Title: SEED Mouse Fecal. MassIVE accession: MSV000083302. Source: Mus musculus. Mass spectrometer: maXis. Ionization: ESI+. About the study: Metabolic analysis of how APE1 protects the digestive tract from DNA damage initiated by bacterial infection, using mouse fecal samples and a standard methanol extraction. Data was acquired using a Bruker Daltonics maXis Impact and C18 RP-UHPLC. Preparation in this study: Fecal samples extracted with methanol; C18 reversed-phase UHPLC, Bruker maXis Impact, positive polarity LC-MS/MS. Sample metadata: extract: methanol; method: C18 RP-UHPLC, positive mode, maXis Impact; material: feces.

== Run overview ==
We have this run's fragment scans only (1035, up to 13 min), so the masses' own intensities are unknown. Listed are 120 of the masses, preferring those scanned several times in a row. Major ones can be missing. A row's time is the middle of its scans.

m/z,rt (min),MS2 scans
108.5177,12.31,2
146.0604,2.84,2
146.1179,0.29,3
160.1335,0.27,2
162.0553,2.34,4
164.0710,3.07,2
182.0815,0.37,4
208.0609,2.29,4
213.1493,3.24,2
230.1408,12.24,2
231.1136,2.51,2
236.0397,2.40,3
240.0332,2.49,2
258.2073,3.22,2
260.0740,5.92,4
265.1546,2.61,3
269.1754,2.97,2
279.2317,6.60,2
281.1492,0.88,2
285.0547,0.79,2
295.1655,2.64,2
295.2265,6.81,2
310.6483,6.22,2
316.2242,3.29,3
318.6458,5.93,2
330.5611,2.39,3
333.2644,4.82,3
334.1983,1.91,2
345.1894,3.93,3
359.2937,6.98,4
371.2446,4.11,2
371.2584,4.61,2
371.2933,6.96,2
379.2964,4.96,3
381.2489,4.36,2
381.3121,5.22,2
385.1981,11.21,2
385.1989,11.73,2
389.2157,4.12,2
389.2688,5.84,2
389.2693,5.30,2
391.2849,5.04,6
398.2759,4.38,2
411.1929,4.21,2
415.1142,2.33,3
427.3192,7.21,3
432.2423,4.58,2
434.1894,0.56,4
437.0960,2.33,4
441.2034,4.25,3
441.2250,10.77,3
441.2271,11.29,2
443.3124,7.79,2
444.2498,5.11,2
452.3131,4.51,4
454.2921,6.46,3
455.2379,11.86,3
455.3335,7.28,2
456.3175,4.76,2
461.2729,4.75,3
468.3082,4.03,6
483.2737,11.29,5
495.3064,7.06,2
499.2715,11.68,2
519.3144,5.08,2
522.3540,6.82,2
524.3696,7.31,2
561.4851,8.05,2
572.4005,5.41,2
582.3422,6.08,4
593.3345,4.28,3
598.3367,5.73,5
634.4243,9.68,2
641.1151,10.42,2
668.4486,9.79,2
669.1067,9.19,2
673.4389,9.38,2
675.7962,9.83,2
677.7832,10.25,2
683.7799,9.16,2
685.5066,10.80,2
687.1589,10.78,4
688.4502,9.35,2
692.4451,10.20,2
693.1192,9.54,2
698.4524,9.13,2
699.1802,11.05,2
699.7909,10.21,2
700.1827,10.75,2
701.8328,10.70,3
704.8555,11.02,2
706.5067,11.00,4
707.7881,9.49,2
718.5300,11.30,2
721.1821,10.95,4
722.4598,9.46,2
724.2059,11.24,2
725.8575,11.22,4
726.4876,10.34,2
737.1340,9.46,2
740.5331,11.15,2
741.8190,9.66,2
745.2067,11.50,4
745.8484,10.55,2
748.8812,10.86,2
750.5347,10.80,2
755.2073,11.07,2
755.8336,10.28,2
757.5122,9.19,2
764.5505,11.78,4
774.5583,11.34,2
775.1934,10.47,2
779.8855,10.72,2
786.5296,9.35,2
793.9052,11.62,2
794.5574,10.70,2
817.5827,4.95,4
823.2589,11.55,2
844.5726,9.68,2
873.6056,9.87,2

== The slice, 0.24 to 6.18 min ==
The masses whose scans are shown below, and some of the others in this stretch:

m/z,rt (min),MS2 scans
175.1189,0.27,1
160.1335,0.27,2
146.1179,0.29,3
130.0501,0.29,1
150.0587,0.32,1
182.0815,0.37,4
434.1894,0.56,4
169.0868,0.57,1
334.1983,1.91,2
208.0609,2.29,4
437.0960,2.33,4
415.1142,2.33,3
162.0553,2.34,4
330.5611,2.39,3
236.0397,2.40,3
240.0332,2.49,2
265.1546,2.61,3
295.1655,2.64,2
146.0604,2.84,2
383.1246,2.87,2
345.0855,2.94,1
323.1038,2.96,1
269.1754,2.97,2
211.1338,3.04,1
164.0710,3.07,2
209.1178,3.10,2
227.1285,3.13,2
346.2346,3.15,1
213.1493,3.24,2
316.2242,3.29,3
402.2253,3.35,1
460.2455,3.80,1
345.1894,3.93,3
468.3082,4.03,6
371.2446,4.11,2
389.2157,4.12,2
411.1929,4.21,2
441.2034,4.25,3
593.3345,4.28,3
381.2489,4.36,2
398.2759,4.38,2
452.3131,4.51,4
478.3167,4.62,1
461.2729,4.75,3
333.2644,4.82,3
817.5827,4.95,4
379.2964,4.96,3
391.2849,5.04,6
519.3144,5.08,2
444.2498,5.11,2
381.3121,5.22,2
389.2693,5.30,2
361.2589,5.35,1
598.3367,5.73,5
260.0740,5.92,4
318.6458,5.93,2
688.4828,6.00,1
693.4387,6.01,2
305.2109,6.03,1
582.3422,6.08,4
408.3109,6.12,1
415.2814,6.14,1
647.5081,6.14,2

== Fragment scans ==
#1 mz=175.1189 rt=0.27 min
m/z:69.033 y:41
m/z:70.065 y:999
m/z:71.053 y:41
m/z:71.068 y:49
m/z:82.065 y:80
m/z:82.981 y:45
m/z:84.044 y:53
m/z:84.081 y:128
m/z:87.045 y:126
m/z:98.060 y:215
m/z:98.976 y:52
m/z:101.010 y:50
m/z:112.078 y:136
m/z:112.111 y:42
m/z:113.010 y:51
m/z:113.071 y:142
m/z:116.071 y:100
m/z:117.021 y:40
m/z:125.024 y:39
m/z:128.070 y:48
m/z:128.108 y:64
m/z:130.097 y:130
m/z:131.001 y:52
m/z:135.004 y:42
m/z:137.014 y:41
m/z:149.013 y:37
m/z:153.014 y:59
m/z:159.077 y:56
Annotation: Ion formula C6H15N4O2+; adduct and structure open.
Peak formulas, by exact mass:
- 69.033 C4H5O+
- 70.065 C4H8N+
- 82.065 C5H8N+ (loss of CH7N3O2)
- 84.044 C4H6NO+ (loss of C2H9N3O)
- 84.081 C5H10N+ (loss of CH5N3O2)
- 87.045 C4H7O2+ (loss of C2H8N4)
- 98.060 C5H8NO+ (loss of CH7N3O)
- 113.071 C5H9N2O+ (loss of CH6N2O)
- 116.071 C5H10NO2+ (loss of CH5N3)
- 130.097 C5H12N3O+ (loss of CH3NO)
Possible structures (probability):
- Arginine, NC(N)=NCCCC(N)C(=O)O as [M+H]+ (0.38)
- 2-amino-5-(iminomethylideneamino)pentanoic acid, N=C=NCCCC(N)C(=O)O as [M+NH4]+ (0.05)
- none of these (0.57)

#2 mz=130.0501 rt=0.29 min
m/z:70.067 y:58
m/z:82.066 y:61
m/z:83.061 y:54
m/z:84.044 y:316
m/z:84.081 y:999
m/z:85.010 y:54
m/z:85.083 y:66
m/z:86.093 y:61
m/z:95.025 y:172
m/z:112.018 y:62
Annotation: Ion formula C5H8NO3+; adduct and structure open. Much of the strong signal is not assigned to this ion.

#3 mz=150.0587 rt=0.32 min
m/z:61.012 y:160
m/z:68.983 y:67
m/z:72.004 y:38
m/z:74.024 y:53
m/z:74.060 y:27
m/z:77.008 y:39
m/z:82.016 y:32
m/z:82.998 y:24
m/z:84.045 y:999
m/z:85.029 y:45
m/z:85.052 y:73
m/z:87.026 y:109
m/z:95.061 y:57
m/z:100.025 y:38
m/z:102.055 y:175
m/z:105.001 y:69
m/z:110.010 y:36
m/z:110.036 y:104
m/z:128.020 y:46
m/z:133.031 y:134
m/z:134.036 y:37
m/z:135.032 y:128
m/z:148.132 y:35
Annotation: Ion formula C5H12NO2S+; adduct and structure open. Class: Carboxylic acids and derivatives.
Peak formulas, by exact mass:
- 61.012 C2H5S+ (loss of C3H7NO2)
- 74.024 C2H4NO2+ (loss of C3H8S)
- 84.045 C4H6NO+
- 85.029 C4H5O2+
- 87.026 C4H7S+ (loss of CH5NO2)
- 102.055 C4H8NO2+ (loss of CH4S)
- 105.001 C3H5O2S+ (loss of C2H7N)
- 133.031 C5H9O2S+ (loss of NH3)

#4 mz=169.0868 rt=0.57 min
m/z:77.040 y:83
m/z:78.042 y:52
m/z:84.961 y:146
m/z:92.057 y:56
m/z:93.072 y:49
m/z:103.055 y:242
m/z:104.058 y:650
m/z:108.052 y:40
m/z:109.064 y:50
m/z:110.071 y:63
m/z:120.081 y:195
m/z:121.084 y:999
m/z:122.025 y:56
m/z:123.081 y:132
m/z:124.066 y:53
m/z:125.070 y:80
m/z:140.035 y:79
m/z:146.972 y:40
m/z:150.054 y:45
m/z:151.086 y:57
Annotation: Losses from the precursor: CH2O2 to 123.081, CH4S to 121.084. By mass alone: 120.081 C8H10N+, 103.055 C8H7+. Often a marker: 120.081 (phenylalanine immonium); isomers are possible.

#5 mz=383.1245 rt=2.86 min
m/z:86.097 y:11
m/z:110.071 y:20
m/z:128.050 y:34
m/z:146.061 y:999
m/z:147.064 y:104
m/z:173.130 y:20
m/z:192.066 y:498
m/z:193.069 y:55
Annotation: Ion formula C20H19N2O6+; adduct and structure open.
Peak formulas, by exact mass:
- 146.061 C9H8NO+
- 192.066 C10H10NO3+

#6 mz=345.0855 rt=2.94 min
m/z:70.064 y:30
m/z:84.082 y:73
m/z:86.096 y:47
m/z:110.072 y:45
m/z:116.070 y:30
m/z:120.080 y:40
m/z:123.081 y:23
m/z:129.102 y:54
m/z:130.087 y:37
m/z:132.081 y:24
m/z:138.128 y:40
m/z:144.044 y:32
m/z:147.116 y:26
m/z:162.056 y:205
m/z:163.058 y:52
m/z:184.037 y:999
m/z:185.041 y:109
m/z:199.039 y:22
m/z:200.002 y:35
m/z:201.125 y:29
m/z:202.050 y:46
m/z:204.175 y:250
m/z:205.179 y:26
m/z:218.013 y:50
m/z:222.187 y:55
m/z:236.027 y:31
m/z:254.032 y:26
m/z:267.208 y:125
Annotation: Ion formula C18H14N2NaO4+; adduct and structure open. This ion alone may not settle the call.
Peak formulas, by exact mass:
- 162.056 C9H8NO2+
- 184.037 C9H7NNaO2+
- 202.050 C11H8NO3+

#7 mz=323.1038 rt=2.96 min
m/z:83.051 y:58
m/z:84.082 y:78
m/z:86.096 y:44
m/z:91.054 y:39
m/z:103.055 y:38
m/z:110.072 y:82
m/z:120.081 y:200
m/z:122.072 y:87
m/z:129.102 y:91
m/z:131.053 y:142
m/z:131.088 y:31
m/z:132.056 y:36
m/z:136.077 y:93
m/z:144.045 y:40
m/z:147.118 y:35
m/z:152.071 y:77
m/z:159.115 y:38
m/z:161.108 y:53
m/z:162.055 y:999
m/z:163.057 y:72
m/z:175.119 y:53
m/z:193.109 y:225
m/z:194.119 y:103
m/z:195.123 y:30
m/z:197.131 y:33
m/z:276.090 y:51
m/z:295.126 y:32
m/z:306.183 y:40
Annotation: Ion formula C18H15N2O4+; adduct and structure open.
Peak formulas, by exact mass:
- 83.051 C5H7O+
- 120.081 C8H10N+
- 136.077 C8H10NO+
- 152.071 C8H10NO2+
- 162.055 C9H8NO2+

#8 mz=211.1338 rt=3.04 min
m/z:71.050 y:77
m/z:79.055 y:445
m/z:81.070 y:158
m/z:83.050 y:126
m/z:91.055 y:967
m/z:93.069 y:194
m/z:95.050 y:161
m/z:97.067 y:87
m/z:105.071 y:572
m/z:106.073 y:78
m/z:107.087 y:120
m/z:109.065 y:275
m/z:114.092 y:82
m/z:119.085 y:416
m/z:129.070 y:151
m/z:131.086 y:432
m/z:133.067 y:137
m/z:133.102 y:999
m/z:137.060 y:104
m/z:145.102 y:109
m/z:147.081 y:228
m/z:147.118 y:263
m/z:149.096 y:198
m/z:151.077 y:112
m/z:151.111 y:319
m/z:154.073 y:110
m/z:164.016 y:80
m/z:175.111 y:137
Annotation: Likely formula C12H18O3 ([M+H]+, ion C12H19O3+).
Peak formulas, by exact mass:
- 71.050 C4H7O+
- 79.055 C6H7+
- 81.070 C6H9+
- 83.050 C5H7O+
- 91.055 C7H7+
- 93.069 C7H9+
- 95.050 C6H7O+
- 105.071 C8H9+
- 107.087 C8H11+
- 109.065 C7H9O+
- 119.085 C9H11+ (loss of C3H8O3)
- 129.070 C10H9+
- 131.086 C10H11+
- 133.102 C10H13+ (loss of C2H6O3)
- 137.060 C8H9O2+ (loss of C4H10O)
- 145.102 C11H13+
- 147.081 C10H11O+
- 147.118 C11H15+ (loss of CH2O2 + H2O)
- 149.096 C10H13O+ (loss of C2H6O2)
- 151.077 C9H11O2+ (loss of C3H8O)
- 151.111 C10H15O+ (loss of C2H4O2)
- 175.111 C12H15O+ (loss of 2 H2O)
Possible structures for C12H18O3 [M+H]+ (probability):
- Jasmonic acid, CCC=CCC1C(=O)CCC1CC(=O)O (0.16)
- none of these (0.84)

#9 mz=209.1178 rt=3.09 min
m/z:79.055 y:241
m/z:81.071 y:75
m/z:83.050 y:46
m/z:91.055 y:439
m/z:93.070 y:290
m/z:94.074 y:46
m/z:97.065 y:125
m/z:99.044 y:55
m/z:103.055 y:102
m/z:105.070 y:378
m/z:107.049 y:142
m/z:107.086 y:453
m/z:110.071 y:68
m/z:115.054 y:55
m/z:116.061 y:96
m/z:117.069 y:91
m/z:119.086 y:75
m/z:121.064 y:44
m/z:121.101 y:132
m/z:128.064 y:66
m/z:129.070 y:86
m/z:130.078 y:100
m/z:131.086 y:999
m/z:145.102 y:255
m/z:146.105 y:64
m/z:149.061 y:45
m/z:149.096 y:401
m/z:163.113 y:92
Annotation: Ion formula C12H17O3+; adduct and structure open.
Peak formulas, by exact mass:
- 79.055 C6H7+
- 81.071 C6H9+
- 83.050 C5H7O+
- 91.055 C7H7+
- 93.070 C7H9+
- 97.065 C6H9O+
- 99.044 C5H7O2+
- 103.055 C8H7+
- 105.070 C8H9+
- 107.049 C7H7O+
- 107.086 C8H11+
- 115.054 C9H7+
- 117.069 C9H9+ (loss of C3H8O3)
- 119.086 C9H11+ (loss of C3H6O3)
- 121.064 C8H9O+ (loss of C4H8O2)
- 121.101 C9H13+ (loss of C3H4O3)
- 129.070 C10H9+
- 131.086 C10H11+ (loss of C2H6O3)
- 145.102 C11H13+ (loss of CH2O2 + H2O)
- 149.061 C9H9O2+ (loss of C3H8O)
- 149.096 C10H13O+ (loss of C2H4O2)
- 163.113 C11H15O+ (loss of CH2O2)

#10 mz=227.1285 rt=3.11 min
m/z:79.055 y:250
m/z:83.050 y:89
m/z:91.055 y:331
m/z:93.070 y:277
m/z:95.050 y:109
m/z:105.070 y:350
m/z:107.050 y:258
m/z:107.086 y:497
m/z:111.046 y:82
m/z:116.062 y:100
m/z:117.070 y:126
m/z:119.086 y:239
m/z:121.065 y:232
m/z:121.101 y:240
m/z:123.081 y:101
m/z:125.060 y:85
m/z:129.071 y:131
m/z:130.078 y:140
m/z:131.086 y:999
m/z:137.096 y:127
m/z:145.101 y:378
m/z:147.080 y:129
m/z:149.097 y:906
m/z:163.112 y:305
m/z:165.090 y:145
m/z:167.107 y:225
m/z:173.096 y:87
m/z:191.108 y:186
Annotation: Level 2: 12-hydroxyjasmonic acid | C12H18O4 | [M+H]+ | C(C(=O)O)C1CCC(=O)C1CC=CCCO. Compound class: Lipids and lipid-like molecules / Fatty Acyls.
Peak formulas, by exact mass:
- 79.055 C6H7+
- 83.050 C5H7O+
- 91.055 C7H7+
- 93.070 C7H9+
- 95.050 C6H7O+
- 105.070 C8H9+
- 107.050 C7H7O+
- 107.086 C8H11+
- 111.046 C6H7O2+
- 117.070 C9H9+
- 119.086 C9H11+
- 121.065 C8H9O+
- 121.101 C9H13+
- 123.081 C8H11O+
- 125.060 C7H9O2+
- 129.071 C10H9+
- 131.086 C10H11+
- 137.096 C9H13O+ (loss of C3H6O3)
- 145.101 C11H13+
- 147.080 C10H11O+
- 149.097 C10H13O+ (loss of C2H6O3)
- 163.112 C11H15O+ (loss of CH2O2 + H2O)
- 165.090 C10H13O2+ (loss of C2H6O2)
- 167.107 C10H15O2+ (loss of C2H4O2)
- 173.096 C12H13O+ (loss of 3 H2O)
- 191.108 C12H15O2+ (loss of 2 H2O)

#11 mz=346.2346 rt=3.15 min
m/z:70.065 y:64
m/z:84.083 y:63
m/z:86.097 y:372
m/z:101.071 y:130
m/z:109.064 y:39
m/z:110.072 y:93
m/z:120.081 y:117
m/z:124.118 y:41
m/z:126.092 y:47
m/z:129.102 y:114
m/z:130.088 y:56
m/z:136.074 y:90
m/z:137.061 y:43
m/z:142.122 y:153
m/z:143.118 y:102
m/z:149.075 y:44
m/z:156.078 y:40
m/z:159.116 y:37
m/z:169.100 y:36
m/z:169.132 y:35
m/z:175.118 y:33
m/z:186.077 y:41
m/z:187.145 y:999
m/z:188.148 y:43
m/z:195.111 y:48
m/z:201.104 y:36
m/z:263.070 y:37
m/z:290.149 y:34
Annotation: Likely formula C16H31N3O5 ([M+H]+, ion C16H32N3O5+). Class: Polypeptides.
Peak formulas, by exact mass:
- 70.065 C4H8N+
- 86.097 C5H12N+
- 101.071 C4H9N2O+
- 110.072 C5H8N3+
- 120.081 C8H10N+
- 126.092 C7H12NO+
- 129.102 C6H13N2O+
- 130.088 C6H12NO2+
- 137.061 C8H9O2+
- 142.122 C8H16NO+
- 143.118 C7H15N2O+
- 156.078 C6H10N3O2+
- 186.077 C8H12NO4+
- 187.145 C9H19N2O2+
Possible structures for C16H31N3O5 [M+H]+ (probability):
- Thr-Ile-Leu, CCC(C)C(NC(=O)C(N)C(C)O)C(=O)NC(CC(C)C)C(=O)O (0.10)
- Thr-Ile-Ile, CCC(C)C(NC(=O)C(NC(=O)C(N)C(C)O)C(C)CC)C(=O)O (0.08)
- Thr-Leu-Ile, CCC(C)C(NC(=O)C(CC(C)C)NC(=O)C(N)C(C)O)C(=O)O (0.05)
- Thr-Leu-Leu, CC(C)CC(NC(=O)C(CC(C)C)NC(=O)C(N)C(C)O)C(=O)O (0.04)
- none of these (0.73)

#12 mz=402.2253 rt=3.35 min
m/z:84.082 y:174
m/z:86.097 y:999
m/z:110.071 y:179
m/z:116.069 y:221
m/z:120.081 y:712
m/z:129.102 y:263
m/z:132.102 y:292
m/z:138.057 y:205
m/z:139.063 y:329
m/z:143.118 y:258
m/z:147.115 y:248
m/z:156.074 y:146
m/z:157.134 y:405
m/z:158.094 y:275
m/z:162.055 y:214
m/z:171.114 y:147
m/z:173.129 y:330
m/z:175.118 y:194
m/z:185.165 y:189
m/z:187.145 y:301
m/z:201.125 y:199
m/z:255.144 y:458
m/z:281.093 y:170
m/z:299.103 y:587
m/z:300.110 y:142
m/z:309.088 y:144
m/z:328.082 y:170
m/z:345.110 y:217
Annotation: By mass alone: 120.081 C8H10N+, 86.097 C5H12N+, 84.082 C5H10N+. Often a marker: 120.081 (phenylalanine immonium), 86.097 (leucine or isoleucine immonium), 84.082 (lysine or pipecolate immonium); isomers are possible.

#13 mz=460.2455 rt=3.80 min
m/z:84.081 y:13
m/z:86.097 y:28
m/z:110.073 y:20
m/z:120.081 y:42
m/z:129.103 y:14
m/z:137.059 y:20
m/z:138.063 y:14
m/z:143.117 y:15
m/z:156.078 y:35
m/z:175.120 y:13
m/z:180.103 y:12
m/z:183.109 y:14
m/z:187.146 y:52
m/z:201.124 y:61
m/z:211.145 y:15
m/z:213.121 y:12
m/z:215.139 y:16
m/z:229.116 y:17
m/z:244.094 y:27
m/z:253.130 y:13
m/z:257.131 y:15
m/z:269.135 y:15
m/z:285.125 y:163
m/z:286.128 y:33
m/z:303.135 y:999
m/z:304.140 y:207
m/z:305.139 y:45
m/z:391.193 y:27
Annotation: Ranked ion formulas (unconfirmed): C24H34N3O6+, score 0.21.

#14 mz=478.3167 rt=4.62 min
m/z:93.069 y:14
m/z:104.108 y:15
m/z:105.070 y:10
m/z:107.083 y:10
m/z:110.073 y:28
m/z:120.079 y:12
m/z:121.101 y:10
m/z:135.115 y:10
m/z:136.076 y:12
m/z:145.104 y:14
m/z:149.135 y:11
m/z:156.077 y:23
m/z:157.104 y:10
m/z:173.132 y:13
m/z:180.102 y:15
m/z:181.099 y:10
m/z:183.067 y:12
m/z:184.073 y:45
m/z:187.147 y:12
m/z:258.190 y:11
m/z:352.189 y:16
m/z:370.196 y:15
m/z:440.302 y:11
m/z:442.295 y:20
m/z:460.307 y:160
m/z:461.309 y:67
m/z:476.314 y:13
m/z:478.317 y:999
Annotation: Best ion formula, uncertain: C27H44NO6+.
Peak formulas, by exact mass:
- 93.069 C7H9+
- 104.108 C5H14NO+
- 105.070 C8H9+
- 120.079 C8H10N+
- 121.101 C9H13+
- 136.076 C8H10NO+
- 173.132 C13H17+
- 180.102 C10H14NO2+
- 183.067 C9H11O4+
- 187.147 C14H19+
- 440.302 C24H42NO6+ (loss of C3H2)
- 442.295 C27H40NO4+ (loss of 2 H2O)
- 460.307 C27H42NO5+ (loss of H2O)
Possible structures for C27H43NO6 [M+H]+ (probability):
- Pingbeimine C, CC1CCC2N(C1)CC1C(C(O)CC3(O)C1CC1C3C(O)C(=O)C3CC(O)CCC31C)C2(C)O (0.16)
- none of these (0.84)

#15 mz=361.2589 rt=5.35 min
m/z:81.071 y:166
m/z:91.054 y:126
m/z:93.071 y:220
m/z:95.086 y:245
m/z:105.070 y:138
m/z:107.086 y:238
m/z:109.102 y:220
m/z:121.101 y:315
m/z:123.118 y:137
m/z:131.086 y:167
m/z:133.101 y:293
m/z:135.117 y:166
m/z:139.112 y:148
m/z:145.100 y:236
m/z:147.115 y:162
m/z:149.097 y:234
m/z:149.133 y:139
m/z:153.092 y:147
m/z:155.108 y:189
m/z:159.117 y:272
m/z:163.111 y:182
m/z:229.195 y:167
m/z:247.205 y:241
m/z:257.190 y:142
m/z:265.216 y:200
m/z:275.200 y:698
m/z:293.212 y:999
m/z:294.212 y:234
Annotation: Ranked ion formulas (unconfirmed): C19H37O6+, score 0.65; C20H33N4O2+, score 0.10. Top candidate: [M+H]+ of C19H36O6. If C19H37O6+: assigned product ions: 293.212 C18H29O3+, 275.200 C18H27O2+, 265.216 C17H29O2+, 257.190 C18H25O+, 247.205 C17H27O+, 229.195 C17H25+, 163.111 C11H15O+, 159.117 C12H15+, 155.108 C9H15O2+, 153.092 C9H13O2+, 149.133 C11H17+, 149.097 C10H13O+, 145.100 C11H13+, 139.112 C9H15O+, 135.117 C10H15+, 133.101 C10H13+, 131.086 C10H11+, 123.118 C9H15+, 121.101 C9H13+, 109.102 C8H13+, 107.086 C8H11+, 105.070 C8H9+, 95.086 C7H11+, 93.071 C7H9+, 91.054 C7H7+, 81.071 C6H9+.

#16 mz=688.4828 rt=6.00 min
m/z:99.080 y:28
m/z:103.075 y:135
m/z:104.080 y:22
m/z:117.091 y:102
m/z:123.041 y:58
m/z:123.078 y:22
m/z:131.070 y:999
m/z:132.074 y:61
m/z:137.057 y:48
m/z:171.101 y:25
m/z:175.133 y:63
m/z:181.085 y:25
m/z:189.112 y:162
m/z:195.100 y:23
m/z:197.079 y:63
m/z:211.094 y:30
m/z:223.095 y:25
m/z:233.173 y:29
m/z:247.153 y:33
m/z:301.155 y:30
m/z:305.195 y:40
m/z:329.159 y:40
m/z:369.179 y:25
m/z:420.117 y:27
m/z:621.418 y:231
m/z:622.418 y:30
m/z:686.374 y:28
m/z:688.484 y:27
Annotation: Likely formula C33H66O13 ([M+NH4]+, ion C33H70NO13+). This scan alone may not settle the call.
Peak formulas, by exact mass:
- 103.075 C5H11O2+
- 117.091 C6H13O2+
- 131.070 C6H11O3+
- 175.133 C9H19O3+
- 189.112 C9H17O4+
- 305.195 C15H29O6+
- 329.159 C16H25O7+
- 621.418 C32H61O11+
- 688.484 C33H70NO13+ precursor
Possible structures for C33H66O13 [M+NH4]+ (probability):
- CC(O)COC(C)COC(C)COC(C)COC(C)COC(C)COC(C)COC(C)COC(C)COC(C)COC(C)C(=O)O (in silico) (0.10)
- CC(O)COC(C)COC(C)COC(C)COC(C)COC(C)COC(C)COC(C)COC(C)COC(C)COCCC(=O)O (0.05)
- none of these (0.85)

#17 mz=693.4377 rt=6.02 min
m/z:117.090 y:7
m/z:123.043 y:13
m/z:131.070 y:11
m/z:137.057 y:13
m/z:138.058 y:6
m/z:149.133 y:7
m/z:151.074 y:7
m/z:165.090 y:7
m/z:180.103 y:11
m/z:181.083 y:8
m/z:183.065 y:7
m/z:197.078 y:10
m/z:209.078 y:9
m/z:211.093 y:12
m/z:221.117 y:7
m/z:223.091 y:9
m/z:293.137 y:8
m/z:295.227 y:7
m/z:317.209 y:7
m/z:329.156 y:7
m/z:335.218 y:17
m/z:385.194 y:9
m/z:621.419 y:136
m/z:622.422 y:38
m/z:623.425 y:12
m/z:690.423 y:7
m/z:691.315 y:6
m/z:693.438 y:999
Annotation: Elutes with scan 16, and the two masses fit one molecule, C33H66O13, as [M+NH4]+ there and [M+Na]+ here. So this ion is probably C33H66NaO13+.
Peak formulas, by exact mass:
- 117.090 C6H13O2+
- 131.070 C6H11O3+
- 137.057 C6H10NaO2+
- 149.133 C11H17+
- 151.074 C7H12NaO2+
- 165.090 C8H14NaO2+
- 181.083 C8H14NaO3+
- 197.078 C8H14NaO4+
- 211.093 C9H16NaO4+
- 693.438 C33H66NaO13+ precursor

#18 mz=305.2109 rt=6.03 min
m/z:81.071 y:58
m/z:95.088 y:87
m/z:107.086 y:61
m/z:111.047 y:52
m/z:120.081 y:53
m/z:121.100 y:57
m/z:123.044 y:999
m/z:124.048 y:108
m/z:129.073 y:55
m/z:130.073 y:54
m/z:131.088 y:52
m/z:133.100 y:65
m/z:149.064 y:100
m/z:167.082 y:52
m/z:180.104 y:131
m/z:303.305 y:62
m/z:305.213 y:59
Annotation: Best ion formula, uncertain: C19H29O3+. This ion alone may not settle the call.
Peak formulas, by exact mass:
- 81.071 C6H9+
- 107.086 C8H11+
- 121.100 C9H13+
- 123.044 C7H7O2+
- 305.213 C19H29O3+ precursor

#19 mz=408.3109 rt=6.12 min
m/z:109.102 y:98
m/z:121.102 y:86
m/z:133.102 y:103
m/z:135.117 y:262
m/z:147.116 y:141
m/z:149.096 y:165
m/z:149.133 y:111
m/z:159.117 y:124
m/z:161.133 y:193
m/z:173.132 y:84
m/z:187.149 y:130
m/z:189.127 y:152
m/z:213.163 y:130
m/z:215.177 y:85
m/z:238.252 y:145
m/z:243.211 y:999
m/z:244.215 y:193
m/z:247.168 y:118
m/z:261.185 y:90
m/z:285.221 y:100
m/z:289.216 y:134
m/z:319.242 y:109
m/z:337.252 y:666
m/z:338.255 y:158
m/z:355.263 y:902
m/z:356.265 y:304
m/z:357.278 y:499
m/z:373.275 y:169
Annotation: Tentatively 7alpha-hydroxy-3-oxo-5beta-cholan-24-oate, CC(CCC(=O)O)C1CCC2C3C(O)CC4CC(=O)CCC4(C)C3CCC12C or a related isomer (C24H38O4, [M+NH4]+). Class: Steroids and steroid derivatives.
Peak formulas, by exact mass:
- 109.102 C8H13+
- 121.102 C9H13+
- 133.102 C10H13+
- 135.117 C10H15+
- 147.116 C11H15+
- 149.096 C10H13O+
- 149.133 C11H17+
- 159.117 C12H15+
- 161.133 C12H17+
- 173.132 C13H17+
- 187.149 C14H19+
- 189.127 C13H17O+
- 213.163 C16H21+
- 238.252 C16H32N+
- 243.211 C18H27+
- 247.168 C16H23O2+
- 261.185 C17H25O2+
- 289.216 C19H29O2+
- 319.242 C24H31+
- 337.252 C24H33O+
- 355.263 C24H35O2+ (loss of 2 H2O + NH3)
- 373.275 C24H37O3+ (loss of H2O + NH3)
Possible structures for C24H38O4 [M+NH4]+ (probability):
- 7alpha-hydroxy-3-oxo-5beta-cholan-24-oate, CC(CCC(=O)O)C1CCC2C3C(O)CC4CC(=O)CCC4(C)C3CCC12C (0.39)
- 12alpha-hydroxy-3-oxo-5beta-cholan-24-oate, CC(CCC(=O)O)C1CCC2C3CCC4CC(=O)CCC4(C)C3CC(O)C12C (0.24)
- 3beta-Hydroxy-11-oxo-5beta-cholan-24-oic Acid, CC(CCC(=O)O)C1CCC2C3CCC4CC(O)CCC4(C)C3C(=O)CC12C (0.06)
- CC(CCC(=O)O)C1CCC2C3CC(=O)C4CC(O)CCC4(C)C3CCC12C (0.05)
- none of these (0.26)

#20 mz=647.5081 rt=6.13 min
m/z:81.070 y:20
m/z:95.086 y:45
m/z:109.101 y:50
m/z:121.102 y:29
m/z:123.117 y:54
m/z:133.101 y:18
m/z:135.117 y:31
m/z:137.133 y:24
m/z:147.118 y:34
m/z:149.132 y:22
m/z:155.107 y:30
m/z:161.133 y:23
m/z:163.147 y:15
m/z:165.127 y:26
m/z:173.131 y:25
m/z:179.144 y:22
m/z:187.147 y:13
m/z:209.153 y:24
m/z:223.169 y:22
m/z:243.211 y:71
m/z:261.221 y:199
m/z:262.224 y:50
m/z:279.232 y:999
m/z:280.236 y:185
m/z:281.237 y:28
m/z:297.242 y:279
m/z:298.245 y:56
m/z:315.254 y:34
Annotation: Best ion formula, uncertain: C36H71O9+.
Peak formulas, by exact mass:
- 95.086 C7H11+
- 109.101 C8H13+
- 123.117 C9H15+
- 243.211 C18H27+
- 261.221 C18H29O+
- 279.232 C18H31O2+
- 297.242 C18H33O3+

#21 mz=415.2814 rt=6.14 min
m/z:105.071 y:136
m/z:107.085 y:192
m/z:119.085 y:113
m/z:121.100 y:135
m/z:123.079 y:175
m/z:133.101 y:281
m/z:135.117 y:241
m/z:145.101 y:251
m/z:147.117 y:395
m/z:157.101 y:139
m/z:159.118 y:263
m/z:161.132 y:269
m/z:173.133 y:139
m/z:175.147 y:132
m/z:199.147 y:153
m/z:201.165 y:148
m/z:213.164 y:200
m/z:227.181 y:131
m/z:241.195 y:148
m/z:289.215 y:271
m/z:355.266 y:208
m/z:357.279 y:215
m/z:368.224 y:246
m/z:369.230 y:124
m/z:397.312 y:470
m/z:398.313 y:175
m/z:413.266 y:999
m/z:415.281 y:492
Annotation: Ion formula C24H40NaO4+; adduct and structure open. Class: Steroids and steroid derivatives.
Peak formulas, by exact mass:
- 105.071 C8H9+
- 107.085 C8H11+
- 119.085 C9H11+
- 133.101 C10H13+
- 135.117 C10H15+
- 145.101 C11H13+
- 147.117 C11H15+
- 157.101 C12H13+
- 159.118 C12H15+
- 161.132 C12H17+
- 173.133 C13H17+
- 201.165 C15H21+
- 227.181 C17H23+
- 355.266 C24H35O2+
- 415.281 C24H40NaO4+ precursor

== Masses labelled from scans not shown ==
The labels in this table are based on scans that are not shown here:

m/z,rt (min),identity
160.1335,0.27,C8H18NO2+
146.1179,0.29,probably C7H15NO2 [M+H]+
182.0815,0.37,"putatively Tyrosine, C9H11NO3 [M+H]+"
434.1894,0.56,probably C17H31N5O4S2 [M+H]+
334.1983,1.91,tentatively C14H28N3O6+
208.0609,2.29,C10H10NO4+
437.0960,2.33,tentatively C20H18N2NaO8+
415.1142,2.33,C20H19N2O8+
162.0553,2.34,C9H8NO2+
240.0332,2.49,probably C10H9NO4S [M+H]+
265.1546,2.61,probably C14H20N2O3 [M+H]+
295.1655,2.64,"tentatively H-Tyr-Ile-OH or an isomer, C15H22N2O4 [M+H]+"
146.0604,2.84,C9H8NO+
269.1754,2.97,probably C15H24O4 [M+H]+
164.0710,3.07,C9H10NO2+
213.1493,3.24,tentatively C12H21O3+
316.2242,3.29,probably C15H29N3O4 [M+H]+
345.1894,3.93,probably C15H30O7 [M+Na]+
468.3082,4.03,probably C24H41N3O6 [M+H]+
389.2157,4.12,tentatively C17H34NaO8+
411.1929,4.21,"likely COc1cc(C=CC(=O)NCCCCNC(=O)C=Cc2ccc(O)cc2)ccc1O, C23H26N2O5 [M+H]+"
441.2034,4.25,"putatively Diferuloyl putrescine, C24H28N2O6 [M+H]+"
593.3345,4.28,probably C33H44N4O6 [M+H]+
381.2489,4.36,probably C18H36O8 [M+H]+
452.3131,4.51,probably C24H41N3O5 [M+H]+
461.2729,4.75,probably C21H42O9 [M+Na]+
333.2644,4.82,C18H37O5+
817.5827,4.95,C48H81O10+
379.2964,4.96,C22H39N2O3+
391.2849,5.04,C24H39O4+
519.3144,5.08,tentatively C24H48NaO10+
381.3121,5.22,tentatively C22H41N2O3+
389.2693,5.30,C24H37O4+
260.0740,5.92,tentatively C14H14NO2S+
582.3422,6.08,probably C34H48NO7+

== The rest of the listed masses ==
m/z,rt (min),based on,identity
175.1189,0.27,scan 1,C6H15N4O2+
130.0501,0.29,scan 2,probably C5H8NO3+ (the spectrum may be mixed)
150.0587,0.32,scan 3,C5H12NO2S+
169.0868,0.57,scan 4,unknown
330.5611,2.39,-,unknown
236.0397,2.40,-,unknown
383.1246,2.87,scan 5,C20H19N2O6+
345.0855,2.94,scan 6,probably C18H14N2NaO4+
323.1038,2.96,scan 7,C18H15N2O4+
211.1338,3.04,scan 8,probably C12H18O3 [M+H]+
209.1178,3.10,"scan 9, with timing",probably [M+H-H2O]+ of the molecule that gives 227.1285 (putatively 12-hydroxyjasmonic acid)
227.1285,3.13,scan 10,"putatively 12-hydroxyjasmonic acid, C12H18O4 [M+H]+"
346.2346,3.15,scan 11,probably C16H31N3O5 [M+H]+
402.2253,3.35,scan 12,unknown
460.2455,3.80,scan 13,unknown
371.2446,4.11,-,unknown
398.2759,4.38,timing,probably [M+NH4]+ of the molecule that gives 381.2489 (C18H36O8)
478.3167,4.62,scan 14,tentatively C27H44NO6+
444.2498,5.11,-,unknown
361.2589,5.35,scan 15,unknown
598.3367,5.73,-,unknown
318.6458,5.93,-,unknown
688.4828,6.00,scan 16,probably C33H66O13 [M+NH4]+
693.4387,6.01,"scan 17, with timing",probably [M+Na]+ of the molecule that gives 688.4828 (C33H66O13)
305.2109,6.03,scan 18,tentatively C19H29O3+
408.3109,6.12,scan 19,"tentatively 7alpha-hydroxy-3-oxo-5beta-cholan-24-oate or an isomer, C24H38O4 [M+NH4]+"
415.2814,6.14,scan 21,C24H40NaO4+
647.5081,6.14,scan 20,tentatively C36H71O9+

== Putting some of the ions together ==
- At 3.13 min, 2 masses probably come from one molecule, putatively 12-hydroxyjasmonic acid (C12H18O4): 227.1285 [M+H]+ and 209.1178 [M+H-H2O]+.
- At 4.36 min, 2 masses probably come from one molecule, C18H36O8: 381.2489 [M+H]+ and 398.2759 [M+NH4]+.
- At 6.00 min, 2 masses probably come from one molecule, C33H66O13: 688.4828 [M+NH4]+ and 693.4387 [M+Na]+.